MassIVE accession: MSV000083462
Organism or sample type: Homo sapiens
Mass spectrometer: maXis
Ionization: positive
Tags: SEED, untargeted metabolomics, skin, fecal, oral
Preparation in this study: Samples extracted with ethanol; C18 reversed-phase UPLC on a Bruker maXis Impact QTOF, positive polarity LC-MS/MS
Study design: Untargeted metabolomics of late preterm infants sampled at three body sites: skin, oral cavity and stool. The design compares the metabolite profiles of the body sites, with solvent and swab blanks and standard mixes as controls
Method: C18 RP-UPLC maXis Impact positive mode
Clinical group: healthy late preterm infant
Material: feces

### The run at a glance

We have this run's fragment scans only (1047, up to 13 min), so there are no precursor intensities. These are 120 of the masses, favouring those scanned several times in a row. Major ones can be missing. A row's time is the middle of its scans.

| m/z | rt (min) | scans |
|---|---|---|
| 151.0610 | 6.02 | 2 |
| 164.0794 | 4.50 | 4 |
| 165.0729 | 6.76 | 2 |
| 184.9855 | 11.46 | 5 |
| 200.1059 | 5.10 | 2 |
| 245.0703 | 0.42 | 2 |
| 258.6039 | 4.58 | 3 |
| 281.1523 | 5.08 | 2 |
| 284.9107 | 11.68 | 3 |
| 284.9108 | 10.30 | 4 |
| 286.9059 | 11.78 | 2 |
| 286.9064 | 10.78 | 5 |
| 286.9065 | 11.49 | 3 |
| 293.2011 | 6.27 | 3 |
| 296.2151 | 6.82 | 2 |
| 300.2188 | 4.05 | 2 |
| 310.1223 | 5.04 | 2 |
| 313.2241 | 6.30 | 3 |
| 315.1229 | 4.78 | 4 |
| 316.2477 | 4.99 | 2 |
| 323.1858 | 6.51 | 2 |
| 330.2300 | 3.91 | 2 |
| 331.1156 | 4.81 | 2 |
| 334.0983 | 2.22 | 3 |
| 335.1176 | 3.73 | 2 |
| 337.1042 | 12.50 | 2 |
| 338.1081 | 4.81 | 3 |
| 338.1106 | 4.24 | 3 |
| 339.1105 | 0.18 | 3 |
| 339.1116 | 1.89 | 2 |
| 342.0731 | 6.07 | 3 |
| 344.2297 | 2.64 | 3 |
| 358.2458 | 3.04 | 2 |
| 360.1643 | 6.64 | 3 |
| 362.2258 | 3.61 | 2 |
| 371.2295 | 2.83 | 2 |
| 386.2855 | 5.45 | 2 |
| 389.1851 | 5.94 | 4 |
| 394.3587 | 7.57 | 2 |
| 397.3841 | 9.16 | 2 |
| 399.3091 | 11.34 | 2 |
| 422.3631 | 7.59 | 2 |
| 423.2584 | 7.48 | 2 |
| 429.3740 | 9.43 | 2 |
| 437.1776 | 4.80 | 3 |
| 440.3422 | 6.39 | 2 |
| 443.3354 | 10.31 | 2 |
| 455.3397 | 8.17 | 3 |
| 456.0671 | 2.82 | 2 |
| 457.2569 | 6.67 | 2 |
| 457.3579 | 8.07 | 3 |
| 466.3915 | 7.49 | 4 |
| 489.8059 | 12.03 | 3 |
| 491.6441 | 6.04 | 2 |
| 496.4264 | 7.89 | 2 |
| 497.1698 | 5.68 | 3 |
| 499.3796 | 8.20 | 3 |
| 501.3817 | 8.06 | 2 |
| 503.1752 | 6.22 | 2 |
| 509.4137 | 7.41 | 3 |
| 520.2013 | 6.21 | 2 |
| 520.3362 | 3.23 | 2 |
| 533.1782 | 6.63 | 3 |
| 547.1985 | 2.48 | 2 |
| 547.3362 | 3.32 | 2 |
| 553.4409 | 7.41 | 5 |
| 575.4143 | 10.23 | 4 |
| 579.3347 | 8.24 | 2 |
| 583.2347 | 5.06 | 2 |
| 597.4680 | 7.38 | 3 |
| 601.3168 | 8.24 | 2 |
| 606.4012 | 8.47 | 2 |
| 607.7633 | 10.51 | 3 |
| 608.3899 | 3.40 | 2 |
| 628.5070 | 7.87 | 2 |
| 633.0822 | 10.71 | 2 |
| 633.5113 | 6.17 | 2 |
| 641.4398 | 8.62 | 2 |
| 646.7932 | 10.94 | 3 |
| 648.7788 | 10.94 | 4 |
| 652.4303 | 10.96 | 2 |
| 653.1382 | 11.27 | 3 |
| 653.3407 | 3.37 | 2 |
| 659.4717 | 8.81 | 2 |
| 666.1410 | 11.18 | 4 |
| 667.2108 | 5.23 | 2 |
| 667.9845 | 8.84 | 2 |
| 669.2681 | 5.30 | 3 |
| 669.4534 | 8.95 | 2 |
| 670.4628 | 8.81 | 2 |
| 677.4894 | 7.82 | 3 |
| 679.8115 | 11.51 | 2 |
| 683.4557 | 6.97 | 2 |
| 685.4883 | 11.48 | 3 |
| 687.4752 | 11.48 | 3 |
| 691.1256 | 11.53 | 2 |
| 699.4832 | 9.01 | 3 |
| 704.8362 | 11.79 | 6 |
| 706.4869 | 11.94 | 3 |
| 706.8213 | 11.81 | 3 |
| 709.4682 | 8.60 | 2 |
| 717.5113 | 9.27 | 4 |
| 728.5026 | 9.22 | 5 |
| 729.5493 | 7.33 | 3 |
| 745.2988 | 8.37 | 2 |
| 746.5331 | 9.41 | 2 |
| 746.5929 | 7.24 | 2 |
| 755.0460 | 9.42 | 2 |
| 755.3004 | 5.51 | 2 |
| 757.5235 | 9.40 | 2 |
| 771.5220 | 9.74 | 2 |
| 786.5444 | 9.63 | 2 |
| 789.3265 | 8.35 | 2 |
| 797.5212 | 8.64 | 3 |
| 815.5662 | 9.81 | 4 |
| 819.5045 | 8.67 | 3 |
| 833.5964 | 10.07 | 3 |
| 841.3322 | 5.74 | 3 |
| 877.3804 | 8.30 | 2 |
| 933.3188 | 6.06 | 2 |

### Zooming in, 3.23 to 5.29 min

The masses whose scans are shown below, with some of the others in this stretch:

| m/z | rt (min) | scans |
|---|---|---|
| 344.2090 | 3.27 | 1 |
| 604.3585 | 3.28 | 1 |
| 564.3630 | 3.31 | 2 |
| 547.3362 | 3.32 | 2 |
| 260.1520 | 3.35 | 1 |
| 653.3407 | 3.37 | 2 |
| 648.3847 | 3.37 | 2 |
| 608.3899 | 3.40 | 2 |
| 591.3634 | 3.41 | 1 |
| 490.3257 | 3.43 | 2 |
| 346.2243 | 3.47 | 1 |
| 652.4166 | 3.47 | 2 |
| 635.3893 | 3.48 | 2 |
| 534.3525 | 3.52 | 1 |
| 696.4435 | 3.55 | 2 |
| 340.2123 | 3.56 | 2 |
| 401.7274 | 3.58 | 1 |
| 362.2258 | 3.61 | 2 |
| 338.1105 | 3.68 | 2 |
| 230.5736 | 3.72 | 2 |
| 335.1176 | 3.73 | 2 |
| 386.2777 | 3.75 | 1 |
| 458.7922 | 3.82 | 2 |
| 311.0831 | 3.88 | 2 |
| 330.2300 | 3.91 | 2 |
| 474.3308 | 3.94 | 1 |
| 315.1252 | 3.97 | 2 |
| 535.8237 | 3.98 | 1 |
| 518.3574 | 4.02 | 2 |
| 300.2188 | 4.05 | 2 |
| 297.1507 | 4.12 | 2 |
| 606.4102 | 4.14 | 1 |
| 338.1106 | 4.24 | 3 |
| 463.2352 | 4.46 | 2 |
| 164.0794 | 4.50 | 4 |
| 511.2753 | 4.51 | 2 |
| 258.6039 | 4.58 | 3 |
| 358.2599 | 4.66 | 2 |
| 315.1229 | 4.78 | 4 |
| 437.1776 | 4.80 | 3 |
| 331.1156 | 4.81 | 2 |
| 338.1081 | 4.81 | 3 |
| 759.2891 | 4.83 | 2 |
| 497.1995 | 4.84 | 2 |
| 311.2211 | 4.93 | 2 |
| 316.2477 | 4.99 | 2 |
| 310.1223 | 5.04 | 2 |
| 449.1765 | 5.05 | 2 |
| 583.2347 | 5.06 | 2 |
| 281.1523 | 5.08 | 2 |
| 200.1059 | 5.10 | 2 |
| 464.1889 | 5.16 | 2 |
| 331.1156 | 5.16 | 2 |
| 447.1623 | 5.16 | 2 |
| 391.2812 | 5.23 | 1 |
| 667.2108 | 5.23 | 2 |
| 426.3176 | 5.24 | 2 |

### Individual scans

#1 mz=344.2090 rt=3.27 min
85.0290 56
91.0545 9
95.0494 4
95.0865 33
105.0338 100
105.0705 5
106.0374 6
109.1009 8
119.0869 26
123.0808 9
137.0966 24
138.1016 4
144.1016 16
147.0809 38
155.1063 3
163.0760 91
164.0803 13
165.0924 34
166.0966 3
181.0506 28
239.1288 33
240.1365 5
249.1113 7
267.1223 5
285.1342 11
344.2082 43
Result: [M+H]+ of CAR 10:2;O2, C17H29NO6 (rule-based lipid annotation).
Peak formulas, by exact mass: m/z 85.0290 C4H5O2+ | m/z 91.0545 C7H7+ | m/z 95.0865 C7H11+ | m/z 105.0338 C7H5O+ | m/z 105.0705 C8H9+ | m/z 109.1009 C8H13+ | m/z 119.0869 C9H11+ | m/z 123.0808 C8H11O+ | m/z 137.0966 C9H13O+ | m/z 144.1016 C7H14NO2+ | m/z 147.0809 C10H11O+ | m/z 163.0760 C10H11O2+ | m/z 165.0924 C10H13O2+ (loss of C7H17NO4) | m/z 181.0506 C9H9O4+ | m/z 239.1288 C13H19O4+ (loss of C4H11NO2) | m/z 249.1113 C14H17O4+ | m/z 267.1223 C14H19O5+ | m/z 285.1342 C14H21O6+ (loss of C3H9N)

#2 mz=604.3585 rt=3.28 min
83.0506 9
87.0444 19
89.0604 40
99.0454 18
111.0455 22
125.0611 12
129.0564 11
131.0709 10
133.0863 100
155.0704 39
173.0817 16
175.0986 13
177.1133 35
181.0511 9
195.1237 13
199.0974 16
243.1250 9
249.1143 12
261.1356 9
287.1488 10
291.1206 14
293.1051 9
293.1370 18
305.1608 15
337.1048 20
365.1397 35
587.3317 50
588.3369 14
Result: Likely formula C26H50O14 ([M+NH4]+, ion C26H54NO14+). A better scan would help confirm this. (p = 0.86).
Peak formulas, by exact mass: m/z 83.0506 C5H7O+ | m/z 87.0444 C4H7O2+ | m/z 89.0604 C4H9O2+ | m/z 99.0454 C5H7O2+ | m/z 111.0455 C6H7O2+ | m/z 125.0611 C7H9O2+ | m/z 129.0564 C6H9O3+ | m/z 131.0709 C6H11O3+ | m/z 133.0863 C6H13O3+ | m/z 155.0704 C8H11O3+ | m/z 173.0817 C8H13O4+ | m/z 177.1133 C8H17O4+ | m/z 181.0511 C9H9O4+ | m/z 195.1237 C8H19O5+ | m/z 199.0974 C10H15O4+ | m/z 243.1250 C12H19O5+ | m/z 249.1143 C14H17O4+ | m/z 261.1356 C12H21O6+ | m/z 287.1488 C14H23O6+ | m/z 293.1370 C16H21O5+ | m/z 305.1608 C14H25O7+ | m/z 587.3317 C26H51O14+ (loss of NH3)

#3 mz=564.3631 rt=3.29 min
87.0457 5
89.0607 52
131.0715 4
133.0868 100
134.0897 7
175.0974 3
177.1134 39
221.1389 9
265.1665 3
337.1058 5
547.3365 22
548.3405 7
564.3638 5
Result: Putatively dodecaethylene glycol (C24H50O13, [M+NH4]+): OCCOCCOCCOCCOCCOCCOCCOCCOCCOCCOCCOCCO.
Peak formulas, by exact mass: m/z 87.0457 C4H7O2+ | m/z 89.0607 C4H9O2+ (*CCOCCO) | m/z 131.0715 C6H11O3+ | m/z 133.0868 C6H13O3+ (*CCOCCOCCO) | m/z 175.0974 C8H15O4+ | m/z 177.1134 C8H17O4+ (*CCOCCOCCOCCO) | m/z 221.1389 C10H21O5+ (*CCOCCOCCOCCOCCO) | m/z 265.1665 C12H25O6+ (*CCOCCOCCOCCOCCOCCO) | m/z 547.3365 C24H51O13+ (loss of NH3) | m/z 564.3638 precursor

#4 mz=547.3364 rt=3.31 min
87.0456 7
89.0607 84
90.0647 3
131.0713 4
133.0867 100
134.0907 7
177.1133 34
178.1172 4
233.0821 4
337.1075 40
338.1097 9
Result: Comes out with scan 3, and together they fit one molecule, C24H50O13, as [M+NH4]+ there and [M+H]+ here. [M+H]+ of C24H50O13, probably dodecaethylene glycol, OCCOCCOCCOCCOCCOCCOCCOCCOCCOCCOCCOCCO. (p = 0.78). Class: Organooxygen compounds.
Structure candidates for C24H50O13 [M+H]+, most likely first: dodecaethylene glycol, OCCOCCOCCOCCOCCOCCOCCOCCOCCOCCOCCOCCO: 78% | other: 22%
Peak formulas, by exact mass: m/z 87.0456 C4H7O2+ | m/z 89.0607 C4H9O2+ (*CCOCCO) | m/z 133.0867 C6H13O3+ (*CCOCCOCCO) | m/z 177.1133 C8H17O4+ (*CCOCCOCCOCCO) | m/z 233.0821 C13H13O4+

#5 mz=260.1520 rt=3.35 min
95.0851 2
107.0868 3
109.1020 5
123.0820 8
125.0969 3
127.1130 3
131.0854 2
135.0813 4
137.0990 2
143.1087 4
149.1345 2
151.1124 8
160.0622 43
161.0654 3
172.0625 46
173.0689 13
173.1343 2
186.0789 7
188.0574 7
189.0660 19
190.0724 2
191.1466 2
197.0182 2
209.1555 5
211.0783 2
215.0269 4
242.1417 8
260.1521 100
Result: Tentative: 1,N6-Hydroxy-epoxyoctenal-adenine (C13H17N5O, [M+H]+), CCCCCC(O)c1cnc2c3nc[nH]c3ncn12, or a close isomer. Class: Organoheterocyclic compounds / Imidazopyrimidines.
Peak formulas, by exact mass: m/z 160.0622 C7H6N5+ (loss of C6H12O) | m/z 172.0625 C8H6N5+ (loss of C5H12O) | m/z 188.0574 C8H6N5O+ (loss of C5H12) | m/z 260.1521 precursor

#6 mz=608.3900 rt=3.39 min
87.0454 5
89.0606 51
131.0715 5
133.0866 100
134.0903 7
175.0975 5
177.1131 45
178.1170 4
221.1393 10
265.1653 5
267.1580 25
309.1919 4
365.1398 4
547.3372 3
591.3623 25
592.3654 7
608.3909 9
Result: Tentative: HO-PEG13-OH (C26H54O14, [M+NH4]+), C(COCCOCCOCCOCCO)OCCOCCOCCOCCOCCOCCOCCOCCO, or a close isomer.
Peak formulas, by exact mass: m/z 87.0454 C4H7O2+ | m/z 89.0606 C4H9O2+ | m/z 133.0866 C6H13O3+ | m/z 177.1131 C8H17O4+ | m/z 221.1393 C10H21O5+ | m/z 265.1653 C12H25O6+ | m/z 309.1919 C14H29O7+ | m/z 608.3909 precursor

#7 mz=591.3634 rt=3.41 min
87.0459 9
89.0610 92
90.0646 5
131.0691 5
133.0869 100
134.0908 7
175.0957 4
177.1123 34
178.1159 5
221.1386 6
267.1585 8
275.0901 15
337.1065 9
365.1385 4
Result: Appears at about the same time as scan 6, and the two masses fit one molecule, C26H54O14, as [M+NH4]+ there and [M+H]+ here. Level 2: HO-PEG13-OH | C26H54O14 | [M+H]+ | C(COCCOCCOCCOCCOCCOCCOCCOCCO)OCCOCCOCCOCCO.
Peak formulas, by exact mass: m/z 87.0459 C4H7O2+ | m/z 89.0610 C4H9O2+ (*CCOCCO) | m/z 131.0691 C6H11O3+ | m/z 133.0869 C6H13O3+ (*CCOCCOCCO) | m/z 175.0957 C8H15O4+ | m/z 177.1123 C8H17O4+ (*CCOCCOCCOCCO) | m/z 221.1386 C10H21O5+ (*CCOCCOCCOCCOCCO)

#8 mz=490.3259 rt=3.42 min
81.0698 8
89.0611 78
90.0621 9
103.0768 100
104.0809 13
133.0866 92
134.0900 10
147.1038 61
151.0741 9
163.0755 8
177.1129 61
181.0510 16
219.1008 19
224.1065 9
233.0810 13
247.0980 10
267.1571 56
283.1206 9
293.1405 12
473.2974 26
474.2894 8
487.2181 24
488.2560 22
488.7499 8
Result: Composition C21H48NO11+; not identified further. (p = 1.00). Class: Organooxygen compounds.
Peak formulas, by exact mass: m/z 81.0698 C6H9+ | m/z 89.0611 C4H9O2+ | m/z 103.0768 C5H11O2+ | m/z 133.0866 C6H13O3+ | m/z 151.0741 C9H11O2+ | m/z 163.0755 C10H11O2+ | m/z 177.1129 C8H17O4+ | m/z 181.0510 C9H9O4+ | m/z 219.1008 C13H15O3+ | m/z 224.1065 C15H14NO+ | m/z 233.0810 C13H13O4+ | m/z 247.0980 C14H15O4+ | m/z 267.1571 C15H23O4+ | m/z 473.2974 C21H45O11+ (loss of NH3) | m/z 474.2894 C20H44NO11+ (loss of CH4)

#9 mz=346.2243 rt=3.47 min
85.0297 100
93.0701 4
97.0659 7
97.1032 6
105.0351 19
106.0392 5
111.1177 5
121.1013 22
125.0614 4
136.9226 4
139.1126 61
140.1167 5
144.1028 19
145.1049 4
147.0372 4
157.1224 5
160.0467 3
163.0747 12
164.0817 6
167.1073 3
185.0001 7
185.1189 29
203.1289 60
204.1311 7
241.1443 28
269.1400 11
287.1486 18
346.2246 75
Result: CAR 10:1;O2, C17H31NO6, [M+H]+; acylcarnitine by its class-specific fragments.
Peak formulas, by exact mass: m/z 85.0297 C4H5O2+ | m/z 97.0659 C6H9O+ | m/z 97.1032 C7H13+ | m/z 105.0351 C7H5O+ | m/z 111.1177 C8H15+ | m/z 121.1013 C9H13+ | m/z 139.1126 C9H15O+ | m/z 144.1028 C7H14NO2+ | m/z 157.1224 C9H17O2+ (loss of C8H15NO4) | m/z 163.0747 C10H11O2+ | m/z 185.1189 C10H17O3+ (loss of C7H15NO3) | m/z 203.1289 C10H19O4+ (loss of C7H13NO2) | m/z 241.1443 C13H21O4+ (loss of C4H11NO2) | m/z 269.1400 C14H21O5+ | m/z 287.1486 C14H23O6+ (loss of C3H9N) | m/z 346.2246 precursor

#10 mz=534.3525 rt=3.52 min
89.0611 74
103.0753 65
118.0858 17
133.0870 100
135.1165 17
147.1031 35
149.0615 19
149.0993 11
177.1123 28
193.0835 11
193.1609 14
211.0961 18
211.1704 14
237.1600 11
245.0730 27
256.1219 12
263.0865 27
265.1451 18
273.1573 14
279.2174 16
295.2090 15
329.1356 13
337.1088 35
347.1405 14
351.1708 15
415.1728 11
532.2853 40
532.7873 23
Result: Fragments with one fitting formula: 118.0858 C5H12NO2+, 89.0611 C4H9O2+. Commonly read as 89.0611 (polyethylene glycol unit), though other structures fit. No formula scored well. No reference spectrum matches.

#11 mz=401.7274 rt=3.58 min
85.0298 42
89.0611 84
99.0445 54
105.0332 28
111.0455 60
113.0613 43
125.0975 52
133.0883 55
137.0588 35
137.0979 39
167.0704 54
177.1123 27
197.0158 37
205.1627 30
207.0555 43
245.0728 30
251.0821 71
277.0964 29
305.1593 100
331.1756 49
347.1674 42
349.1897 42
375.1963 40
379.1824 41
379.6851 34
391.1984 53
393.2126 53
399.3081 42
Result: Fragments with one fitting formula: 137.0979 C9H13O+, 89.0611 C4H9O2+, 85.0298 C4H5O2+. Commonly read as 89.0611 (polyethylene glycol unit), though other structures fit. No formula scored well. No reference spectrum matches.

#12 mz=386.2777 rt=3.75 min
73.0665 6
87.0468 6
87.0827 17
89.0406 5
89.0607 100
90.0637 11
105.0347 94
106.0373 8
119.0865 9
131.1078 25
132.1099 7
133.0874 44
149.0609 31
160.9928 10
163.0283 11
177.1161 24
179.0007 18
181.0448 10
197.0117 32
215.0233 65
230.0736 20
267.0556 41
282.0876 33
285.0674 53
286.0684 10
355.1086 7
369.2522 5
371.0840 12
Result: Fragments with one fitting formula: 89.0607 C4H9O2+, 73.0665 C4H9O+. Commonly read as 89.0607 (polyethylene glycol unit), though other structures fit. No formula scored well. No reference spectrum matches.

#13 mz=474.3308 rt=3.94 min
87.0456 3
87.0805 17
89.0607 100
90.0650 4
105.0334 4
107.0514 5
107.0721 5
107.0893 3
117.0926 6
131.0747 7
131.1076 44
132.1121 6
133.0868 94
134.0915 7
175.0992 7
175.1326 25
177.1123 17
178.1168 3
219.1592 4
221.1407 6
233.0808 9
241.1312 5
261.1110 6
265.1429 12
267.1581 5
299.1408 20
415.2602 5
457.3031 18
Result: Likely formula C21H44O10 ([M+NH4]+, ion C21H48NO10+). (p = 0.96). Class: Organooxygen compounds.
Structure candidates for C21H44O10 [M+NH4]+, most likely first: CCCOCCOCCOCCOCCOCCOCCOCCOCCOCCO: 44% | CC(C)OCCOCCOCCOCCOCCOCCOCCOCCOCCO: 14% | CC(C)C(O)COCCOCCOCCOCCOCCOCCOCCOCCO: 4% | other: 38%
Peak formulas, by exact mass: m/z 87.0805 C5H11O+ | m/z 89.0607 C4H9O2+ | m/z 107.0721 C4H11O3+ | m/z 117.0926 C6H13O2+ | m/z 131.1076 C7H15O2+ | m/z 133.0868 C6H13O3+ | m/z 175.1326 C9H19O3+ | m/z 177.1123 C8H17O4+ | m/z 219.1592 C11H23O4+ | m/z 457.3031 C21H45O10+ (loss of NH3)

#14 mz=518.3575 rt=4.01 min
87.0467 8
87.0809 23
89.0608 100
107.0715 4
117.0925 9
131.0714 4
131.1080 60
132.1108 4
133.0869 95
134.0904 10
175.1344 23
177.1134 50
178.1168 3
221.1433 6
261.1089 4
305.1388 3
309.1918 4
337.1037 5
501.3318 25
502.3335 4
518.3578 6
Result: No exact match. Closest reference: dodecaethylene glycol, OCCOCCOCCOCCOCCOCCOCCOCCOCCOCCOCCOCCO ([M+NH4]+ 564.3590), shifted by -46.0055 (-CH2O2). 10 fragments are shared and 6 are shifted. Likely C23H48O11, observed as [M+NH4]+. The link is tentative.
Peak formulas, by exact mass: m/z 87.0809 C5H11O+ | m/z 89.0608 C4H9O2+ | m/z 117.0925 C6H13O2+ | m/z 131.0714 C6H11O3+ | m/z 131.1080 C7H15O2+ | m/z 133.0869 C6H13O3+ | m/z 175.1344 C9H19O3+ | m/z 177.1134 C8H17O4+ | m/z 501.3318 C23H49O11+ (loss of NH3) | m/z 518.3578 precursor

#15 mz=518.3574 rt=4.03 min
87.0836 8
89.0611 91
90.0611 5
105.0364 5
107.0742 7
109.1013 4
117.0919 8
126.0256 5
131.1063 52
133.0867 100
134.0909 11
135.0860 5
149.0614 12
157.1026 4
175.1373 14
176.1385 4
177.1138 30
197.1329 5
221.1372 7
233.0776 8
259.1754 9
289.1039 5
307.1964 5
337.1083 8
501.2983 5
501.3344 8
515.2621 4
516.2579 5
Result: Likely formula C23H48O11 ([M+NH4]+, ion C23H52NO11+). (p = 0.96). Class: Organooxygen compounds.
Structure candidates for C23H48O11 [M+NH4]+, most likely first: CCCOCCOCCOCCOCCOCCOCCOCCOCCOCCOCCO: 22% | CC(C)OCCOCCOCCOCCOCCOCCOCCOCCOCCOCCO: 18% | other: 60%
Peak formulas, by exact mass: m/z 89.0611 C4H9O2+ | m/z 109.1013 C8H13+ | m/z 117.0919 C6H13O2+ | m/z 131.1063 C7H15O2+ | m/z 133.0867 C6H13O3+ | m/z 149.0614 C9H9O2+ | m/z 157.1026 C12H13+ | m/z 177.1138 C8H17O4+ | m/z 197.1329 C15H17+ | m/z 221.1372 C10H21O5+

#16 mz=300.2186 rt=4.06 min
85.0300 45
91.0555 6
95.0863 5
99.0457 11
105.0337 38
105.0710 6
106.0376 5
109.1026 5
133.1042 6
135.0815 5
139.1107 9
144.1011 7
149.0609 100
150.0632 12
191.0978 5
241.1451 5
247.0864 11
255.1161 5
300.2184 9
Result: Lipid: CAR 9:1 (C16H29NO4, [M+H]+).
Peak formulas, by exact mass: m/z 85.0300 C4H5O2+ | m/z 91.0555 C7H7+ | m/z 95.0863 C7H11+ | m/z 99.0457 C5H7O2+ | m/z 105.0337 C7H5O+ | m/z 105.0710 C8H9+ | m/z 109.1026 C8H13+ (loss of C8H17NO4) | m/z 135.0815 C9H11O+ | m/z 139.1107 C9H15O+ (loss of C7H15NO3) | m/z 144.1011 C7H14NO2+ (loss of C9H16O2) | m/z 149.0609 C9H9O2+ | m/z 241.1451 C13H21O4+ (loss of C3H9N) | m/z 300.2184 precursor

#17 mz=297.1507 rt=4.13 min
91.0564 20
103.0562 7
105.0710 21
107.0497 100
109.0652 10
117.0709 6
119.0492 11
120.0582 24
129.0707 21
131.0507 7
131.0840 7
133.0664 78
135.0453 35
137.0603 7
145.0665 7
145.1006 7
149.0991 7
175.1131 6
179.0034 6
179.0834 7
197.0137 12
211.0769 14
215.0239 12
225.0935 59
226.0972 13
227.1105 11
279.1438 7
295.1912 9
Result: Composition C19H21O3+; not identified further. (p = 1.00).
Peak formulas, by exact mass: m/z 103.0562 C8H7+ (loss of C11H14O3) | m/z 105.0710 C8H9+ (loss of C11H12O3) | m/z 107.0497 C7H7O+ (loss of C12H14O2) | m/z 109.0652 C7H9O+ (loss of C12H12O2) | m/z 117.0709 C9H9+ (loss of C10H12O3) | m/z 119.0492 C8H7O+ (loss of C11H14O2) | m/z 129.0707 C10H9+ (loss of C9H12O3) | m/z 131.0507 C9H7O+ (loss of C10H14O2) | m/z 131.0840 C10H11+ (loss of C9H10O3) | m/z 133.0664 C9H9O+ (loss of C10H12O2) | m/z 135.0453 C8H7O2+ (loss of C11H14O) | m/z 137.0603 C8H9O2+ (loss of C11H12O) | m/z 145.0665 C10H9O+ (loss of C9H12O2) | m/z 145.1006 C11H13+ (loss of C8H8O3) | m/z 175.1131 C12H15O+ (loss of C7H6O2) | m/z 211.0769 C14H11O2+ (loss of C5H10O) | m/z 225.0935 C15H13O2+ (loss of C4H8O)

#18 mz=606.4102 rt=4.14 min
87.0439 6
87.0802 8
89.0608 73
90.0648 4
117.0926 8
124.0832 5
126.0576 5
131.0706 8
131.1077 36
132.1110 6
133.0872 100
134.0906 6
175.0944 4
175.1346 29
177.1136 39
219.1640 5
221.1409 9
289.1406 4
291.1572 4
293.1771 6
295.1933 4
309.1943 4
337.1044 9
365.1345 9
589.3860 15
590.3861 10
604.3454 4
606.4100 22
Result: Likely formula C27H56O13 ([M+NH4]+, ion C27H60NO13+). (p = 0.88). Class: Organooxygen compounds. A better scan would help confirm this.
Structure candidates for C27H56O13 [M+NH4]+, most likely first: CCCOCCOCCOCCOCCOCCOCCOCCOCCOCCOCCOCCOCCO: 23% | CC(C)OCCOCCOCCOCCOCCOCCOCCOCCOCCOCCOCCOCCO: 19% | other: 58%
Peak formulas, by exact mass: m/z 87.0439 C4H7O2+ | m/z 87.0802 C5H11O+ | m/z 89.0608 C4H9O2+ | m/z 117.0926 C6H13O2+ | m/z 131.0706 C6H11O3+ | m/z 131.1077 C7H15O2+ | m/z 133.0872 C6H13O3+ | m/z 175.1346 C9H19O3+ | m/z 177.1136 C8H17O4+ | m/z 291.1572 C17H23O4+ | m/z 293.1771 C17H25O4+ | m/z 589.3860 C27H57O13+ (loss of NH3) | m/z 606.4100 precursor

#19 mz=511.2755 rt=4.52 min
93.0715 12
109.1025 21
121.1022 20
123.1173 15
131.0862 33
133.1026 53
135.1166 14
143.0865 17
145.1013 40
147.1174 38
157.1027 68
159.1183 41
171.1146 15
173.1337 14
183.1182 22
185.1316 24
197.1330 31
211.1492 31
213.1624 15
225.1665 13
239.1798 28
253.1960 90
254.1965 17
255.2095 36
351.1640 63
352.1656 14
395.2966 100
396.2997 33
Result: Likely formula C27H42O7S ([M+H]+, ion C27H43O7S+). (p = 0.75).
Peak formulas, by exact mass: m/z 93.0715 C7H9+ | m/z 109.1025 C8H13+ | m/z 121.1022 C9H13+ | m/z 123.1173 C9H15+ | m/z 131.0862 C10H11+ | m/z 133.1026 C10H13+ | m/z 135.1166 C10H15+ | m/z 143.0865 C11H11+ | m/z 145.1013 C11H13+ | m/z 147.1174 C11H15+ | m/z 157.1027 C12H13+ | m/z 159.1183 C12H15+ | m/z 173.1337 C13H17+ | m/z 185.1316 C14H17+ | m/z 197.1330 C15H17+ | m/z 211.1492 C16H19+ | m/z 213.1624 C16H21+ | m/z 239.1798 C18H23+ | m/z 255.2095 C19H27+ | m/z 351.1640 C19H27O4S+ (loss of C8H16O3) | m/z 395.2966 C24H43O2S+ (loss of C3O5)

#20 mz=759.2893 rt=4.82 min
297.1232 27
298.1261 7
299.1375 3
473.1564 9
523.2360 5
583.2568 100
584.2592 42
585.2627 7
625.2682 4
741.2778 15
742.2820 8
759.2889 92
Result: Likely formula C39H42N4O12 ([M+H]+, ion C39H43N4O12+). (p = 0.94).
Peak formulas, by exact mass: m/z 583.2568 C33H35N4O6+ (loss of C6H8O6) | m/z 741.2778 C39H41N4O11+ (loss of H2O) | m/z 759.2889 precursor

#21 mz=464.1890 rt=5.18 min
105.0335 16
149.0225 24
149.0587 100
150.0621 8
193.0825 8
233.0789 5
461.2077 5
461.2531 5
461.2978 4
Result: Likely formula C23H26O9 ([M+NH4]+, ion C23H30NO9+). (p = 0.97). Class: Benzene and substituted derivatives.
Structure candidates for C23H26O9 [M+NH4]+, most likely first: O=C(OCCOCCOC(=O)c1ccccc1C(=O)OCCOCCO)c1ccccc1 (in silico): 23% | other: 77%
Peak formulas, by exact mass: m/z 105.0335 C7H5O+ | m/z 149.0225 C8H5O3+ | m/z 149.0587 C9H9O2+ | m/z 233.0789 C13H13O4+

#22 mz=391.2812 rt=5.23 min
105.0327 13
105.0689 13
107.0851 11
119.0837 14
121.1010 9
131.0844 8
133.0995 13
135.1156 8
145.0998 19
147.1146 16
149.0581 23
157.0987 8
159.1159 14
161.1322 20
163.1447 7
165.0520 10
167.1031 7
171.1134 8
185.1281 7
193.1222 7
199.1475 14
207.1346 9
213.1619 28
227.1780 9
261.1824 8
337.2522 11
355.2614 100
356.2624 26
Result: Best ion formula, uncertain: C24H39O4+. A better scan would help confirm this. (p = 0.89).
Structure candidates, most likely first: CC(CCC(=O)O)C1CCC2C3CC(=O)C4CC(O)CCC4(C)C3CCC12C as [M+H]+: 13% | 3beta,7beta-Dihydroxychol-5-en-24-oic Acid, CC(CCC(=O)O)C1CCC2C3C(O)C=C4CC(O)CCC4(C)C3CCC12C as [M+H]+: 5% | Muricholic acid, CC(CCC(=O)O)C1CCC2C3C(O)C(O)C4CC(O)CCC4(C)C3CCC12C as [M+H-H2O]+: 3% | 12alpha-hydroxy-3-oxo-5beta-cholan-24-oate, CC(CCC(=O)O)C1CCC2C3CCC4CC(=O)CCC4(C)C3CC(O)C12C as [M+H]+: 3% | other: 76%
Peak formulas, by exact mass: m/z 105.0327 C7H5O+ | m/z 105.0689 C8H9+ | m/z 107.0851 C8H11+ | m/z 121.1010 C9H13+ | m/z 131.0844 C10H11+ | m/z 133.0995 C10H13+ | m/z 135.1156 C10H15+ | m/z 145.0998 C11H13+ | m/z 149.0581 C9H9O2+ | m/z 159.1159 C12H15+ | m/z 161.1322 C12H17+ | m/z 193.1222 C12H17O2+ (loss of C12H22O2) | m/z 199.1475 C15H19+ (loss of C9H20O4) | m/z 213.1619 C16H21+ (loss of C8H18O4) | m/z 227.1780 C17H23+ (loss of C7H16O4) | m/z 261.1824 C17H25O2+ (loss of C7H14O2) | m/z 337.2522 C24H33O+ (loss of 3 H2O) | m/z 355.2614 C24H35O2+ (loss of 2 H2O)

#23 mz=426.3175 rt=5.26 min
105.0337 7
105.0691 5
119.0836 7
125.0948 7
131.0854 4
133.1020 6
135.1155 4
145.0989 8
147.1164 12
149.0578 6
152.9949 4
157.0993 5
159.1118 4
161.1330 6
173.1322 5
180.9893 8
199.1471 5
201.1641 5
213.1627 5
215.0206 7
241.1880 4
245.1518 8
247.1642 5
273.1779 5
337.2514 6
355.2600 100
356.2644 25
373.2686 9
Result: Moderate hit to cholic acid, CC(CCC(=O)O)C1CCC2C3C(O)CC4CC(O)CCC4(C)C3CC(O)C12C; C24H40O5 as [M+NH4]+. The formula is firmer than the structure. Belongs to Lipids and lipid-like molecules > Steroids and steroid derivatives.
Peak formulas, by exact mass: m/z 105.0691 C8H9+ | m/z 131.0854 C10H11+ | m/z 133.1020 C10H13+ | m/z 147.1164 C11H15+ | m/z 161.1330 C12H17+ | m/z 173.1322 C13H17+ | m/z 199.1471 C15H19+ | m/z 201.1641 C15H21+ | m/z 213.1627 C16H21+ | m/z 337.2514 C24H33O+ | m/z 355.2600 C24H35O2+

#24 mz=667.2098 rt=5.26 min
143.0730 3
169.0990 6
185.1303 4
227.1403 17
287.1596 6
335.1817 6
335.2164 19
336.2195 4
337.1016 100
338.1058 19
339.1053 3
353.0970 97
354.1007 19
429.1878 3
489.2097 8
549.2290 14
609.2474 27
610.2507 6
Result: Ranked ion formulas (unconfirmed): C28H35N4O15+, score 0.09. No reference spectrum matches.

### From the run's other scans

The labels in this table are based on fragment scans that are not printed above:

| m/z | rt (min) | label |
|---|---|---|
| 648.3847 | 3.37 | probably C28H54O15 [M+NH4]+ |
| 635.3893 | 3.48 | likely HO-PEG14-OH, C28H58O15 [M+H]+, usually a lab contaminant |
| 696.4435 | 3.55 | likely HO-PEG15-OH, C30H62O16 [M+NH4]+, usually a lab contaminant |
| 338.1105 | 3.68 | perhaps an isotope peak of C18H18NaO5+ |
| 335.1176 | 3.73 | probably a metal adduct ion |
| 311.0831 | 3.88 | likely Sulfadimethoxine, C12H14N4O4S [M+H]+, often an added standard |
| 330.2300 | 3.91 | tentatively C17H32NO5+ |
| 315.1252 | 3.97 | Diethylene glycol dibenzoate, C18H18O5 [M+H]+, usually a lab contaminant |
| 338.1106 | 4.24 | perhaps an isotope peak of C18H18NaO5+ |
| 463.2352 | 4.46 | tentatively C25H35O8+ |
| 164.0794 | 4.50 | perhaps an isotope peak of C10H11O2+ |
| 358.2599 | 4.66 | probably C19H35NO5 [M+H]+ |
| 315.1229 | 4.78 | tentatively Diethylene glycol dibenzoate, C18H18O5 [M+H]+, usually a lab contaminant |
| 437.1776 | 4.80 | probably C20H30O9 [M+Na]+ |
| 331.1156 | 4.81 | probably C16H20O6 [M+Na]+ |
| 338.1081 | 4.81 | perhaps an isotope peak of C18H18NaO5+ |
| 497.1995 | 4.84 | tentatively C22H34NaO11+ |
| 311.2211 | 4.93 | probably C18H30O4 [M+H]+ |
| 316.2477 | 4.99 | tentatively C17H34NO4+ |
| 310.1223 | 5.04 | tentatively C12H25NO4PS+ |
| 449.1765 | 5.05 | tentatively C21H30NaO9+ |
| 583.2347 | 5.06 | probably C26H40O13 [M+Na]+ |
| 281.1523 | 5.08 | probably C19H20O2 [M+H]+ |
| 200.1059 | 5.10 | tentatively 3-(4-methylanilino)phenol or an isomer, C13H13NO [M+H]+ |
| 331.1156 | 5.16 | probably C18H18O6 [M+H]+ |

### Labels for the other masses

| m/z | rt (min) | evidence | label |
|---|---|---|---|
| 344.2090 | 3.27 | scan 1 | CAR 10:2;O2, C17H29NO6 [M+H]+ |
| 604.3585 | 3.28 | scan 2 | probably C26H50O14 [M+NH4]+ |
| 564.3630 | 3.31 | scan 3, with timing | probably [M+NH4]+ of the molecule that gives 547.3362 (likely dodecaethylene glycol), usually a lab contaminant |
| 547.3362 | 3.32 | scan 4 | likely dodecaethylene glycol, C24H50O13 [M+H]+, usually a lab contaminant |
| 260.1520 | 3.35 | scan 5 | tentatively 1,N6-Hydroxy-epoxyoctenal-adenine or an isomer, C13H17N5O [M+H]+ |
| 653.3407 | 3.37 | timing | probably [M+Na]+ of the molecule that gives 648.3847 (C28H54O15) |
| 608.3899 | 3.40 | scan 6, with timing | probably [M+NH4]+ of the molecule that gives 591.3634 (putatively HO-PEG13-OH), usually a lab contaminant |
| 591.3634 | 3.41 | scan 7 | putatively HO-PEG13-OH, C26H54O14 [M+H]+, usually a lab contaminant |
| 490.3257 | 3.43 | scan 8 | C21H48NO11+ |
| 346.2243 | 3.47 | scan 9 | CAR 10:1;O2, C17H31NO6 [M+H]+ |
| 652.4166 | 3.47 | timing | probably [M+NH4]+ of the molecule that gives 635.3893 (likely HO-PEG14-OH), usually a lab contaminant |
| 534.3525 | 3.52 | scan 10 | not assigned |
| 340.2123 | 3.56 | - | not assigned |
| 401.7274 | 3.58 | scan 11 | not assigned |
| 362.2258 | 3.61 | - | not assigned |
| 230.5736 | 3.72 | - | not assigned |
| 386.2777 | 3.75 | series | likely a PEG-type polymer or detergent, one of a series with steps of C2H4O |
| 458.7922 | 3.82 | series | likely a PEG-type polymer or detergent, one of a series with steps of C2H4O |
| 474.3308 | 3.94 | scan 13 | probably C21H44O10 [M+NH4]+, in a PEG-type series, so probably a contaminant |
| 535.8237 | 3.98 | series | likely a PEG-type polymer or detergent, one of a series with steps of C2H4O |
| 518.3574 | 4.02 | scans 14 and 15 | probably C23H48O11 [M+NH4]+, in a PEG-type series, so probably a contaminant |
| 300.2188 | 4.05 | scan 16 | CAR 9:1, C16H29NO4 [M+H]+ |
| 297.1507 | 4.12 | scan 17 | C19H21O3+ |
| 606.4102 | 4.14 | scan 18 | probably C27H56O13 [M+NH4]+, in a PEG-type series, so probably a contaminant |
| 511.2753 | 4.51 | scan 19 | probably C27H42O7S [M+H]+ |
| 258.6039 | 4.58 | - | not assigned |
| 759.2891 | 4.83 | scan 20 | probably C39H42N4O12 [M+H]+ |
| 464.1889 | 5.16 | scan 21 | probably C23H26O9 [M+NH4]+ |
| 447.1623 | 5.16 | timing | probably [M+H]+ of the molecule that gives 464.1889 (C23H26O9) |
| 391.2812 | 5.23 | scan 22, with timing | probably [M+H-H2O]+ of the molecule that gives 426.3176 (tentatively cholic acid or an isomer) |
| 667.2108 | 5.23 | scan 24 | not assigned |
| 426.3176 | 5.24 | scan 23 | tentatively cholic acid or an isomer, C24H40O5 [M+NH4]+ |

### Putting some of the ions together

- At 3.32 min, 2 masses probably come from one molecule, likely dodecaethylene glycol (C24H50O13), usually a lab contaminant: 547.3362 [M+H]+ and 564.3630 [M+NH4]+.
- At 3.37 min, 2 masses probably come from one molecule, C28H54O15: 648.3847 [M+NH4]+ and 653.3407 [M+Na]+.
- At 3.41 min, 2 masses probably come from one molecule, putatively HO-PEG13-OH (C26H54O14), usually a lab contaminant: 591.3634 [M+H]+ and 608.3899 [M+NH4]+.
- At 3.48 min, 2 masses probably come from one molecule, likely HO-PEG14-OH (C28H58O15), usually a lab contaminant: 635.3893 [M+H]+ and 652.4166 [M+NH4]+.
- At 5.16 min, 2 masses probably come from one molecule, C23H26O9: 464.1889 [M+NH4]+ and 447.1623 [M+H]+.
- At 5.24 min, 2 masses probably come from one molecule, tentatively cholic acid or an isomer (C24H40O5): 426.3176 [M+NH4]+ and 391.2812 [M+H-H2O]+.